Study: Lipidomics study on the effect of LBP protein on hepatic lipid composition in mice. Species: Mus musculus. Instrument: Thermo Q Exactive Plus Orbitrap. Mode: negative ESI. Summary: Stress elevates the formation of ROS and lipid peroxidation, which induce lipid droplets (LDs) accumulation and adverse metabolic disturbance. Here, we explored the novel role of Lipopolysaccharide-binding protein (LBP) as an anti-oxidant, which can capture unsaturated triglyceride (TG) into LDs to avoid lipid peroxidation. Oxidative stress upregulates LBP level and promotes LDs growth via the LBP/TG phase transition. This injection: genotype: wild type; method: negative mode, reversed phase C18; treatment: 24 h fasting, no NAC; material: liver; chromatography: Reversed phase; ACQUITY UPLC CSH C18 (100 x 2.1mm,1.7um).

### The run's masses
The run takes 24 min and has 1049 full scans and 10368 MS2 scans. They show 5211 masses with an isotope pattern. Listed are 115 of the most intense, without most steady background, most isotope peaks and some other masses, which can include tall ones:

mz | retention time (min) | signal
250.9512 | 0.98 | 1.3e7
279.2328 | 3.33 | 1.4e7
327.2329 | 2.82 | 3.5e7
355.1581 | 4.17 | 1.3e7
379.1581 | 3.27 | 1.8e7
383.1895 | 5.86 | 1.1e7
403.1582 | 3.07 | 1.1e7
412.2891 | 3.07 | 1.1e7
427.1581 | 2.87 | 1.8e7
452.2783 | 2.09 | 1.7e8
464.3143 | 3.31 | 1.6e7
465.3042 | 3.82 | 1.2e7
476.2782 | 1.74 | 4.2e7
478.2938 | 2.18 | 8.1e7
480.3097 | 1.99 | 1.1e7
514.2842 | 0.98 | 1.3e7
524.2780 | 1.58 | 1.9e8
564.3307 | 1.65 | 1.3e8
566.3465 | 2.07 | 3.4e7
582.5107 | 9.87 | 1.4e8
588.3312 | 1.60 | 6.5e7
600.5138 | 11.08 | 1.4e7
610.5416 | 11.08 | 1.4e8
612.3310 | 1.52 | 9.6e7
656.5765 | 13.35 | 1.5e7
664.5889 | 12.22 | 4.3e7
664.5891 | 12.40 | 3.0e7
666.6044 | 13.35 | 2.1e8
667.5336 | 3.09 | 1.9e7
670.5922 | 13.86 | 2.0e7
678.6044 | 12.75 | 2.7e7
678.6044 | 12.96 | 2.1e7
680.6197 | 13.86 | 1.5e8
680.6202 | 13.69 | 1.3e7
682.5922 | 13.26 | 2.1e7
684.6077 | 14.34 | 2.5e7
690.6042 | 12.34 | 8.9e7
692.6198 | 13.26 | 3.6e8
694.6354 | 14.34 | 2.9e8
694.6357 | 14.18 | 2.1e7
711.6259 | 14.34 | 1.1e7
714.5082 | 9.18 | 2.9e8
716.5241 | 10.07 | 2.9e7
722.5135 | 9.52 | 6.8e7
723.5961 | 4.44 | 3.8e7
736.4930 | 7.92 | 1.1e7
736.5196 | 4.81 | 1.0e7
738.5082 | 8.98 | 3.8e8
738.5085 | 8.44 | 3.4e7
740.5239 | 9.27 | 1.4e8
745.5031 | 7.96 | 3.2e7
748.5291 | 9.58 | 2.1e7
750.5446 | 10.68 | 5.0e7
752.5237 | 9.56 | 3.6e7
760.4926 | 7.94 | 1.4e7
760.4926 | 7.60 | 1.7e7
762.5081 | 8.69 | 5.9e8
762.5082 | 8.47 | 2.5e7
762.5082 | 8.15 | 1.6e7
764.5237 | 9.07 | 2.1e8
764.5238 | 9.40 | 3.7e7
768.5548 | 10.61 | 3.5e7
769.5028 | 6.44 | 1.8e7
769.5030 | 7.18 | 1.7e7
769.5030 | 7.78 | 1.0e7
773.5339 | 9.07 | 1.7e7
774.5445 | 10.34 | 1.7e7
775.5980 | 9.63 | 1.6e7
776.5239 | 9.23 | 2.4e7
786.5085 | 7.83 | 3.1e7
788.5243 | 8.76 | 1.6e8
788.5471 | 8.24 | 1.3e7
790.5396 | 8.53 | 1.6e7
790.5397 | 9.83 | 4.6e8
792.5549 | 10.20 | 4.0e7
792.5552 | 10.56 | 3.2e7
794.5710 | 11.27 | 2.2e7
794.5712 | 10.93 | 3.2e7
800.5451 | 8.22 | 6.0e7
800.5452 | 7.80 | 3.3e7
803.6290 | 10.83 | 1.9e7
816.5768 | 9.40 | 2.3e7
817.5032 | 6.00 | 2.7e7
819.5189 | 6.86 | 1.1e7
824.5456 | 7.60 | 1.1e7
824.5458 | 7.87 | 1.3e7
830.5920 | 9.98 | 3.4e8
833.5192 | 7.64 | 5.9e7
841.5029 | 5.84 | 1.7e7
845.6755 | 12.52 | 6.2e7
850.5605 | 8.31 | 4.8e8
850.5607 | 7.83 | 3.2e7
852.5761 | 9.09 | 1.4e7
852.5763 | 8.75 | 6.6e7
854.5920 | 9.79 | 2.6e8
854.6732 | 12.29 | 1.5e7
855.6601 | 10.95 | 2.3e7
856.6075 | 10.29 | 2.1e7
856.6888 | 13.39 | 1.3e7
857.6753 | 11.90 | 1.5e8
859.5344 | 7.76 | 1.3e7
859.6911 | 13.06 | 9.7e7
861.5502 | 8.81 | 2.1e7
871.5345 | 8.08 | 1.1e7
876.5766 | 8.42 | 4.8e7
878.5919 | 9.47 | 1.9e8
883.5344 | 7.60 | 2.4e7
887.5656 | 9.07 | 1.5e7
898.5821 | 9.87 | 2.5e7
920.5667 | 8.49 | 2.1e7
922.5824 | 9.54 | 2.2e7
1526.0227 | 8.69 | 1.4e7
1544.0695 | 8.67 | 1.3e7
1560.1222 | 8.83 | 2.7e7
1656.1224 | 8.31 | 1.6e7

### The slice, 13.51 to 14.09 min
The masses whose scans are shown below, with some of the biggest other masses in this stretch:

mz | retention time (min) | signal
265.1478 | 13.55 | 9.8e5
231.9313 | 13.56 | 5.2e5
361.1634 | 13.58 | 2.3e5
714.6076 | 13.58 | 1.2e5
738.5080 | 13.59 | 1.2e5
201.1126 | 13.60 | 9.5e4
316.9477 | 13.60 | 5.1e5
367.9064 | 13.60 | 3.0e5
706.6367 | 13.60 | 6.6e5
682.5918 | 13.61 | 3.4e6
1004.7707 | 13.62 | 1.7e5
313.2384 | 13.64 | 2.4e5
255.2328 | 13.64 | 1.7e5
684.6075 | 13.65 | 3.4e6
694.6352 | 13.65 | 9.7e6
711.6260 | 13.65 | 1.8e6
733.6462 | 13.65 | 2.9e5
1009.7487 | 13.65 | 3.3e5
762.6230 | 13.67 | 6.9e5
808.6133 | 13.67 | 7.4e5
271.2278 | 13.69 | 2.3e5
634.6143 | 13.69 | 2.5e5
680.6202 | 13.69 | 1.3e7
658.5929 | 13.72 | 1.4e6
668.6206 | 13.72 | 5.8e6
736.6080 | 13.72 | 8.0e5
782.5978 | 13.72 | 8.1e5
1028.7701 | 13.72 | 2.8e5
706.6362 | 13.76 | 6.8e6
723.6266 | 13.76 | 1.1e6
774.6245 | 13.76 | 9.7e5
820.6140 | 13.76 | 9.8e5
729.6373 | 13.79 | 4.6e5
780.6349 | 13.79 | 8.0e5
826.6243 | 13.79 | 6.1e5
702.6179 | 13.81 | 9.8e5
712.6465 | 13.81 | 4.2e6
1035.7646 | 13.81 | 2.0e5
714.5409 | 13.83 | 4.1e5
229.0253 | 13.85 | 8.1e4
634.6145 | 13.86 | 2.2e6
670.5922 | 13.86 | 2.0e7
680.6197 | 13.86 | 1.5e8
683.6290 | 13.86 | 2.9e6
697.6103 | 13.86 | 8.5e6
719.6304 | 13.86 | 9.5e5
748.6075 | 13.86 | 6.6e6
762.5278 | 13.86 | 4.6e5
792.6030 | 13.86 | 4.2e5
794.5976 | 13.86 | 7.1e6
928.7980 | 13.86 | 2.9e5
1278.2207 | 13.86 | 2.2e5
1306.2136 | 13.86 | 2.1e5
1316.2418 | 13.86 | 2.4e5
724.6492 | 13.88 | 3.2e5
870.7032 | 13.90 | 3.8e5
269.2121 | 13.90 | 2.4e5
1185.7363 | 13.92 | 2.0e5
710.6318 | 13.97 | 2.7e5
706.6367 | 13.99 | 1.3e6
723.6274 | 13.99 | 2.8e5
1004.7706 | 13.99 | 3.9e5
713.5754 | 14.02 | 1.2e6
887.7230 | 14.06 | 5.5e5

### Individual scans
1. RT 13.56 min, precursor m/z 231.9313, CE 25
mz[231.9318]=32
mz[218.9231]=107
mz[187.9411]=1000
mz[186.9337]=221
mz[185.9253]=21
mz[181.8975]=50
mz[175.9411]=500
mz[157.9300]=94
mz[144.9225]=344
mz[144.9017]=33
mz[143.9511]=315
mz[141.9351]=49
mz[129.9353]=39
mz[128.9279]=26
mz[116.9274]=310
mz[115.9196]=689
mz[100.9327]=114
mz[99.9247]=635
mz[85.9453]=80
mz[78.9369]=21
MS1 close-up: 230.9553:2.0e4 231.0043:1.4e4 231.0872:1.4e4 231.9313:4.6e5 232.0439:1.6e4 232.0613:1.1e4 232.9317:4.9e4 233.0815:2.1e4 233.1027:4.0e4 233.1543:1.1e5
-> Reads as inorganic or metal-containing ion. (p = 0.80)

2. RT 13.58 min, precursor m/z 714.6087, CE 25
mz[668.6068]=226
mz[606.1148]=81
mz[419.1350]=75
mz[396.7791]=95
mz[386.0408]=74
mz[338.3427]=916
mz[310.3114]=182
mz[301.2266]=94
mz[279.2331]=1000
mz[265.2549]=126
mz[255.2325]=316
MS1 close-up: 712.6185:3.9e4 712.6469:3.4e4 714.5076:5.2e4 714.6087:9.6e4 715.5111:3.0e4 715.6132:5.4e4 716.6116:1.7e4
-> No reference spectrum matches. Formula candidates: C42H84NO5S- 0.10.

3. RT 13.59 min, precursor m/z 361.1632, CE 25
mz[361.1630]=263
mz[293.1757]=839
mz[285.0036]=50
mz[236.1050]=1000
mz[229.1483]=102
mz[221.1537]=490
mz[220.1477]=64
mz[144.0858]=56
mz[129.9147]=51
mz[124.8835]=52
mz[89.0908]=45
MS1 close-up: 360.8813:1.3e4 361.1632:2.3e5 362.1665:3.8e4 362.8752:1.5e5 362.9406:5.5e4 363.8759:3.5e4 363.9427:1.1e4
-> C18H26NaO6-; most likely C17H26O4 as [M-H+HCOONa]-. No structure assigned. This ion alone may not settle the call. (p = 0.87).
Peak assignments: 221.1537 C14H21O2- | 236.1050 C13H16O4-• | 293.1757 C17H25O4- (loss of CHNaO2) | 361.1630 precursor

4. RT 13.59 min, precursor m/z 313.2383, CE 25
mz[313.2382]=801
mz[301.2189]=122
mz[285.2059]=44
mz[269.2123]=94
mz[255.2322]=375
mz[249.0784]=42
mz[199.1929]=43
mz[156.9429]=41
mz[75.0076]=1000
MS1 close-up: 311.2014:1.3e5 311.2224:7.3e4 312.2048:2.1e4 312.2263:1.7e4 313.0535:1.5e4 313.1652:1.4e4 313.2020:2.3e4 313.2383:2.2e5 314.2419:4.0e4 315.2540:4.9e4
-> C18H33O4-; most likely C18H34O4 as [M-H]-. No structure assigned.

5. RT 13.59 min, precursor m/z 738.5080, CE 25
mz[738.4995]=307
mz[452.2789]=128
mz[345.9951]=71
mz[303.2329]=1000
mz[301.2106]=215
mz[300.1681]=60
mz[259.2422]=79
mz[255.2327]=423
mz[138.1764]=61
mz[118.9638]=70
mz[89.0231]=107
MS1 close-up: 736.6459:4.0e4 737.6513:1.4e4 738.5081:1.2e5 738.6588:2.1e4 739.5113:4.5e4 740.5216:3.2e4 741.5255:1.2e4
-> C41H73NO8P-; most likely C41H74NO8P as [M-H]-. No structure assigned. (p = 0.96).
Peak assignments: 255.2327 C16H31O2- | 259.2422 C19H31- | 303.2329 C20H31O2- | 452.2789 C21H43NO7P- | 738.4995 precursor

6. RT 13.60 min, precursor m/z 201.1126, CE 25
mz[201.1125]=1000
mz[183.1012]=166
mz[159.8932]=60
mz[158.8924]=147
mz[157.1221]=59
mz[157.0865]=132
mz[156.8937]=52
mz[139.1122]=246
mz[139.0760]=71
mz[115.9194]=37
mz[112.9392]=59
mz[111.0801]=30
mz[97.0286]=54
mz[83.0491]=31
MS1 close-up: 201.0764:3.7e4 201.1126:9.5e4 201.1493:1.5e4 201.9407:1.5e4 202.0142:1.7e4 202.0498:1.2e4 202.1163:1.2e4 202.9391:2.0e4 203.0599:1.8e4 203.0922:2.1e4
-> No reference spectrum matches. No confident formula. Precursor loses H2O to 183.1012, CO2 to 157.1221.

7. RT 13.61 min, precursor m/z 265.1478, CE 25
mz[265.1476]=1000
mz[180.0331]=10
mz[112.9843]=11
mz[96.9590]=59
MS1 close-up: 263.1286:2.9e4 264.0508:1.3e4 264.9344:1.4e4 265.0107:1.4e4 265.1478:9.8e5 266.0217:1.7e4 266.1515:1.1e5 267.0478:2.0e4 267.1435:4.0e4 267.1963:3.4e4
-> Best ion formula, uncertain: C12H25O4S-.

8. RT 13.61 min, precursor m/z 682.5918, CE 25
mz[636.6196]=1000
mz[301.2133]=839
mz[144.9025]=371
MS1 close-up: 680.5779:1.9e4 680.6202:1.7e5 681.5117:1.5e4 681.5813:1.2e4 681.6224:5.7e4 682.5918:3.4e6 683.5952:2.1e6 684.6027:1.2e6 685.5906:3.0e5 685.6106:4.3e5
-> Ion formula C42H81ClNO3-; adduct and structure open. This ion alone may not settle the call. Some main peaks are unassigned, so the spectrum may be mixed.

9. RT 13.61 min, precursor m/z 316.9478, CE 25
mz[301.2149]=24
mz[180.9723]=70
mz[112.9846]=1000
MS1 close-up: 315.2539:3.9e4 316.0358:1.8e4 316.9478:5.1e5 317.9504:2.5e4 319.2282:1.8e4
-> Reads as inorganic or metal-containing ion. This scan alone may not settle the call. (p = 0.78)

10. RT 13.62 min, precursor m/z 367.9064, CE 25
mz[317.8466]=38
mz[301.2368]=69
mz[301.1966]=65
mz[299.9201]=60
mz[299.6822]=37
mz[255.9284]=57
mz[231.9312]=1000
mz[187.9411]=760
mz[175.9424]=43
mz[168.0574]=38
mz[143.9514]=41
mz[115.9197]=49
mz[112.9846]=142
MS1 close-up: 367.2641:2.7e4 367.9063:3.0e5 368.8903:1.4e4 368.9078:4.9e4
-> Reads as inorganic or metal-containing ion. (p = 0.80)

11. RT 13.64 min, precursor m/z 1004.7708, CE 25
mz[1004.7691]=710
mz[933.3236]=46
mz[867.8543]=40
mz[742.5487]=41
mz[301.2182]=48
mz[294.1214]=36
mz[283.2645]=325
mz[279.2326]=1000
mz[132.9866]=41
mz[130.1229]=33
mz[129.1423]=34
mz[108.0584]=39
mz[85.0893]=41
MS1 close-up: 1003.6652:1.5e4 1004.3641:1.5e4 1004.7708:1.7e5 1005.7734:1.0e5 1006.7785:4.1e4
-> Best ion formula, uncertain: C59H107NO9P-. This ion alone may not settle the call. (p = 0.51).
Peak assignments: 279.2326 C18H31O2- | 283.2645 C18H35O2- | 1004.7691 precursor

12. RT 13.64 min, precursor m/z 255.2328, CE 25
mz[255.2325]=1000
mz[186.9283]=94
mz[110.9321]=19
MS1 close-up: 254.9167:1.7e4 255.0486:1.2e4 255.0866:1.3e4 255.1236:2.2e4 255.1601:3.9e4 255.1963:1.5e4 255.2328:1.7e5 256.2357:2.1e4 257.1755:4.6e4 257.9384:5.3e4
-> Reads as inorganic or metal-containing ion. This scan alone may not settle the call. (p = 0.78)

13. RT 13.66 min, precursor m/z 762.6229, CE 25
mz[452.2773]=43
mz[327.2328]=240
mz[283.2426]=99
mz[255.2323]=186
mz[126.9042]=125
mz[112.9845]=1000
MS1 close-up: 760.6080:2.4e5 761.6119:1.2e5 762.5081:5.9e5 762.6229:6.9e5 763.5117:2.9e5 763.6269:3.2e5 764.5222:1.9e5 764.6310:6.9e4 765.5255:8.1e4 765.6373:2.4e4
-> Probably Cer 42:1;O2, C42H83NO3, as [M+CF3COO]-. This ion alone may not settle the call. (p = 0.84).
Peak assignments: 112.9845 C2F3O2- | 255.2323 C16H31O2- | 283.2426 C21H31-

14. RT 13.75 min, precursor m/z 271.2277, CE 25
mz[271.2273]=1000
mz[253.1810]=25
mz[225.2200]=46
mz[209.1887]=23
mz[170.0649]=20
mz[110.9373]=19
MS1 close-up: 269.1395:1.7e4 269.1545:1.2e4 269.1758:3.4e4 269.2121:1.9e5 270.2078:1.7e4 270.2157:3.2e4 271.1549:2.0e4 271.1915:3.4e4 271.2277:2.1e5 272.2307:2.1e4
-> Ion formula C16H31O3-; adduct and structure open. This scan alone may not settle the call.

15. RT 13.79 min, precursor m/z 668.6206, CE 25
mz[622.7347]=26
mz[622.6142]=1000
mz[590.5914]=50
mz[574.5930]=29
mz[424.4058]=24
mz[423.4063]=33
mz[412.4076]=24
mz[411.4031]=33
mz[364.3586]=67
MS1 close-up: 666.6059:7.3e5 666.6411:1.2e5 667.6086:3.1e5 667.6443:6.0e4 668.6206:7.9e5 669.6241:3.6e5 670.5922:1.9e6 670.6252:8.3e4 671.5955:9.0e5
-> Best ion formula, uncertain: C41H82NO5-. This ion alone may not settle the call. (p = 0.57).
Peak assignments: 364.3586 C24H46NO- | 622.6142 C40H80NO3- (loss of CH2O2)

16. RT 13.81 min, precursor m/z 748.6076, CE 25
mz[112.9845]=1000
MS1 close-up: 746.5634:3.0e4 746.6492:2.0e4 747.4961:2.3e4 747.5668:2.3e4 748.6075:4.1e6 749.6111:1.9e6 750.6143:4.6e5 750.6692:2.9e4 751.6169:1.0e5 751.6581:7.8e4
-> Probably Cer 41:1;O2, C41H81NO3, as [M+CF3COO]-. This ion alone may not settle the call. (p = 0.86).
Peak assignments: 112.9845 C2F3O2-

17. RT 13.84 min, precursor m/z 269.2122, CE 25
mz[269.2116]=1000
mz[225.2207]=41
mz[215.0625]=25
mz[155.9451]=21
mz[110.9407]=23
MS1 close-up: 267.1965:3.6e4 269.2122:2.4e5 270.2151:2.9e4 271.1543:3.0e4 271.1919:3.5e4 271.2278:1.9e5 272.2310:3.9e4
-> Best ion formula, uncertain: C16H29O3-.

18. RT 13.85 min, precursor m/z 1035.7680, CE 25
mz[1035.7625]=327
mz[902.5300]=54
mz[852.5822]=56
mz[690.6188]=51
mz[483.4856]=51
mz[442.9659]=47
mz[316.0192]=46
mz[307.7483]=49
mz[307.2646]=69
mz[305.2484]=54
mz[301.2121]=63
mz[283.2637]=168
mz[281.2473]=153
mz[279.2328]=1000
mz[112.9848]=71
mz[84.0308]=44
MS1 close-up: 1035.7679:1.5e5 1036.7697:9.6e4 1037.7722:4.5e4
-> C60H108O11P-; most likely C60H109O11P as [M-H]-. No structure assigned. (p = 0.76).
Peak assignments: 279.2328 C18H31O2- | 281.2473 C18H33O2- | 283.2637 C18H35O2- | 305.2484 C20H33O2- | 307.2646 C20H35O2- | 1035.7625 precursor

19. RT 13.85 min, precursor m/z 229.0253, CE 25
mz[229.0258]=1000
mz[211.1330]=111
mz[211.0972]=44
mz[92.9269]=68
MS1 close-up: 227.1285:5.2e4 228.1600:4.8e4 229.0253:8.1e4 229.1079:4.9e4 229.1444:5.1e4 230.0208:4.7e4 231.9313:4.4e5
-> Reads as inorganic or metal-containing ion. This scan alone may not settle the call. (p = 0.78) The spectrum may be mixed.

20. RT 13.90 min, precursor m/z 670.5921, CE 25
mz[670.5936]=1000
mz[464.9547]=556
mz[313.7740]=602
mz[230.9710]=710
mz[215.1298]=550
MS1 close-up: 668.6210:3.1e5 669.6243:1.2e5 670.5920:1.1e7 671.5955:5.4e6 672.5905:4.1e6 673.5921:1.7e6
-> Elutes with scan 16, and together they fit one molecule, C41H81NO3, as [M+CF3COO]- there and [M+Cl]- here. From this scan alone: Reads as inorganic or metal-containing ion. (p = 0.65)

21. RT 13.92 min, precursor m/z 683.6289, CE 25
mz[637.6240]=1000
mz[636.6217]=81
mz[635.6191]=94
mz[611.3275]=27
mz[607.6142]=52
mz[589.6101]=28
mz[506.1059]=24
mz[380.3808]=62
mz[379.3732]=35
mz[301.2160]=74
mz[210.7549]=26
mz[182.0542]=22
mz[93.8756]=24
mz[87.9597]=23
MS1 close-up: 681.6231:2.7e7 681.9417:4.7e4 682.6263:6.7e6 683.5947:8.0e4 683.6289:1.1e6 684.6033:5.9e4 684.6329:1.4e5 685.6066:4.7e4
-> Reads as inorganic or metal-containing ion. (p = 0.65)

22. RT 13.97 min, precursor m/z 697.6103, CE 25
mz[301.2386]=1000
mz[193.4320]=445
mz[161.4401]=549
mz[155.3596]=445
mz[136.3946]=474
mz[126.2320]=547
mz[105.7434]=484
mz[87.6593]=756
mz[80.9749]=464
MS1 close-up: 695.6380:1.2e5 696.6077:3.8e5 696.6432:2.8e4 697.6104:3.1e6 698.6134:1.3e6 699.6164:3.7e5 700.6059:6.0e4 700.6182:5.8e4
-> Elutes with scan 16, and the two masses fit one molecule, C41H81NO3, as [M+CF3COO]- there and [M+NO3]- here. Without that clue: Reads as inorganic or metal-containing ion. This scan alone may not settle the call. (p = 0.78)

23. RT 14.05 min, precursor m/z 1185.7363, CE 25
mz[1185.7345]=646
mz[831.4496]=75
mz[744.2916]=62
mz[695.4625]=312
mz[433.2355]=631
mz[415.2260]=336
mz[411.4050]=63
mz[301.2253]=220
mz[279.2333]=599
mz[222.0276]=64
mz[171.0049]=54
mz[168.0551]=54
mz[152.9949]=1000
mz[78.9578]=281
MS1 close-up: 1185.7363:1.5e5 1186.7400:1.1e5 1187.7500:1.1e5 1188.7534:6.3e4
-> C63H111O16P2-; most likely C63H112O16P2 as [M-H]-. No structure assigned. (p = 0.74).
Chance of each structure for C63H112O16P2 [M-H]-: CCCCCC=CCC=CCCCCCCCC(=O)OCC(O)COP(=O)(O)OCC(O)COP(=O)(O)OCC(COC(=O)CCCCCCCC=CCC=CCCCCC)OC(=O)CCCCCCCC=CCC=CCCCCC 0.43 | 1,2,2'-trilinoleoyl-,1'-monolysocardiolipin, CCCCCC=CCC=CCCCCCCCC(=O)OCC(COP(=O)(O)OCC(O)COP(=O)(O)OCC(CO)OC(=O)CCCCCCCC=CCC=CCCCCC)OC(=O)CCCCCCCC=CCC=CCCCCC 0.15 | not listed 0.42
Peak assignments: 152.9949 C3H6O5P- | 279.2333 C18H31O2- | 415.2260 C21H36O6P- | 433.2355 C21H38O7P- | 695.4625 C32H73O11P2- | 1185.7345 precursor

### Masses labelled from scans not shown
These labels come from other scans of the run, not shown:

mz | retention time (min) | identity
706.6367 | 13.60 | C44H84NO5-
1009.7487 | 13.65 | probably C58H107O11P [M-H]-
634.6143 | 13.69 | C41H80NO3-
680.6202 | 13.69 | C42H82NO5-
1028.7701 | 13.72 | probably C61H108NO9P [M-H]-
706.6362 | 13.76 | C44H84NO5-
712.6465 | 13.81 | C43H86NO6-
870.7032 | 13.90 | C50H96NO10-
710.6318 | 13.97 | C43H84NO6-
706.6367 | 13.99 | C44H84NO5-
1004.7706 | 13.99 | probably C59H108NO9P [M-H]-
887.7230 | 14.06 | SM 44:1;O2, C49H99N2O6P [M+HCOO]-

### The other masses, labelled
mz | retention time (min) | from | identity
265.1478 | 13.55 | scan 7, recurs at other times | tentatively C12H25O4S- (perhaps background, or a peak's tail)
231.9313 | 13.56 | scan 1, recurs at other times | probably an inorganic or metal-containing ion (perhaps background, or a peak's tail)
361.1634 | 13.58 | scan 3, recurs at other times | probably C17H26O4 [M-H+HCOONa]- (perhaps background, or a peak's tail)
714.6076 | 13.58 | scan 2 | unknown
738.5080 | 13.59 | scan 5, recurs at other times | probably C41H74NO8P [M-H]- (perhaps background, or a peak's tail)
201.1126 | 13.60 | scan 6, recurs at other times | unknown (perhaps background, or a peak's tail)
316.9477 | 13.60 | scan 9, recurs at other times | probably an inorganic or metal-containing ion (perhaps background, or a peak's tail)
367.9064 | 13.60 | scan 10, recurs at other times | probably an inorganic or metal-containing ion (perhaps background, or a peak's tail)
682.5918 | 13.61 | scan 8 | probably C42H81ClNO3- (the spectrum may be mixed)
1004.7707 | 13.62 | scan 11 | tentatively C59H107NO9P-
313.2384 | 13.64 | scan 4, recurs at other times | probably C18H34O4 [M-H]- (perhaps background, or a peak's tail)
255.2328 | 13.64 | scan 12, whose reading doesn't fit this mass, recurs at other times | unknown (perhaps background, or a peak's tail)
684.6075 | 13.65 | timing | probably [M+Cl]- of the molecule that gives 762.6230 (likely Cer 42:1;O2)
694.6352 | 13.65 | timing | probably [M+HCOO]- of the molecule that gives 762.6230 (likely Cer 42:1;O2)
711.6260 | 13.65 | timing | probably [M+NO3]- of the molecule that gives 762.6230 (likely Cer 42:1;O2)
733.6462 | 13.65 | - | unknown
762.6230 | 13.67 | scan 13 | likely Cer 42:1;O2, C42H83NO3 [M+CF3COO]-
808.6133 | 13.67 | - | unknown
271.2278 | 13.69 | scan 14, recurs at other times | probably C16H31O3- (perhaps background, or a peak's tail)
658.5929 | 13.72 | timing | probably [M+Cl]- of the molecule that gives 668.6206 (tentatively C40H81NO3)
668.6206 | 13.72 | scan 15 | tentatively C41H82NO5-, which with 658.5929 and 736.6080 fits [M+HCOO]- of C40H81NO3
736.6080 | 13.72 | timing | probably [M+HCOO+HCOONa]- of the molecule that gives 668.6206 (tentatively C40H81NO3)
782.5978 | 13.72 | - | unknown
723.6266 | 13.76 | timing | probably [M+NO3]- of the molecule that gives 706.6362 (C43H83NO3)
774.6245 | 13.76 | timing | probably [M+HCOO+HCOONa]- of the molecule that gives 706.6362 (C43H83NO3)
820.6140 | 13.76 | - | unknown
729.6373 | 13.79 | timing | probably [M+NO3]- of the molecule that gives 712.6465 (C42H85NO4)
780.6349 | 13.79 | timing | probably [M+HCOO+HCOONa]- of the molecule that gives 712.6465 (C42H85NO4)
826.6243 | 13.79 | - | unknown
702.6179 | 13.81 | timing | probably [M+Cl]- of the molecule that gives 712.6465 (C42H85NO4)
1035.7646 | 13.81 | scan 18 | probably C60H109O11P [M-H]-
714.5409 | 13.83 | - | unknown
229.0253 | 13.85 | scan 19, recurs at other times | probably an inorganic or metal-containing ion (perhaps background, or a peak's tail)
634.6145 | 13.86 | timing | probably [M-H]- of the molecule that gives 748.6075 (likely Cer 41:1;O2)
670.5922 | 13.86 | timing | probably [M+Cl]- of the molecule that gives 748.6075 (likely Cer 41:1;O2)
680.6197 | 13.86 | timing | probably [M+HCOO]- of the molecule that gives 748.6075 (likely Cer 41:1;O2)
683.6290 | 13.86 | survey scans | probably an isotope peak of 680.6197
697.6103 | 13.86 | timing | probably [M+NO3]- of the molecule that gives 748.6075 (likely Cer 41:1;O2)
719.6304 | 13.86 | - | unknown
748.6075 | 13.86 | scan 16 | likely Cer 41:1;O2, C41H81NO3 [M+CF3COO]-
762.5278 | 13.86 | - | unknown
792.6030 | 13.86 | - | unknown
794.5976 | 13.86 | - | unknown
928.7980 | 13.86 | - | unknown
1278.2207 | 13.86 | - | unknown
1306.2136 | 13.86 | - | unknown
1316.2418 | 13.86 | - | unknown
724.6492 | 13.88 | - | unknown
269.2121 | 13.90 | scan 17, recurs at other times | tentatively C16H29O3- (perhaps background, or a peak's tail)
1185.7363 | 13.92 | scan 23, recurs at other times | probably C63H112O16P2 [M-H]- (perhaps background, or a peak's tail)
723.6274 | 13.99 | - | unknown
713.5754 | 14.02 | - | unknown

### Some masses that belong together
- At 13.67 min, 4 masses probably come from one molecule, likely Cer 42:1;O2 (C42H83NO3): 762.6230 [M+CF3COO]-, 694.6352 [M+HCOO]-, 684.6075 [M+Cl]- and 711.6260 [M+NO3]-.
- At 13.72 min, 3 masses probably come from one molecule, C40H81NO3: 668.6206 [M+HCOO]-, 658.5929 [M+Cl]- and 736.6080 [M+HCOO+HCOONa]-.
- At 13.76 min, 3 masses probably come from one molecule, C43H83NO3: 706.6362 [M+HCOO]-, 723.6266 [M+NO3]- and 774.6245 [M+HCOO+HCOONa]-.
- At 13.81 min, 4 masses probably come from one molecule, C42H85NO4: 712.6465 [M+HCOO]-, 702.6179 [M+Cl]-, 729.6373 [M+NO3]- and 780.6349 [M+HCOO+HCOONa]-.
- At 13.86 min, 5 masses probably come from one molecule, likely Cer 41:1;O2 (C41H81NO3): 748.6075 [M+CF3COO]-, 634.6145 [M-H]-, 680.6197 [M+HCOO]-, 670.5922 [M+Cl]- and 697.6103 [M+NO3]-.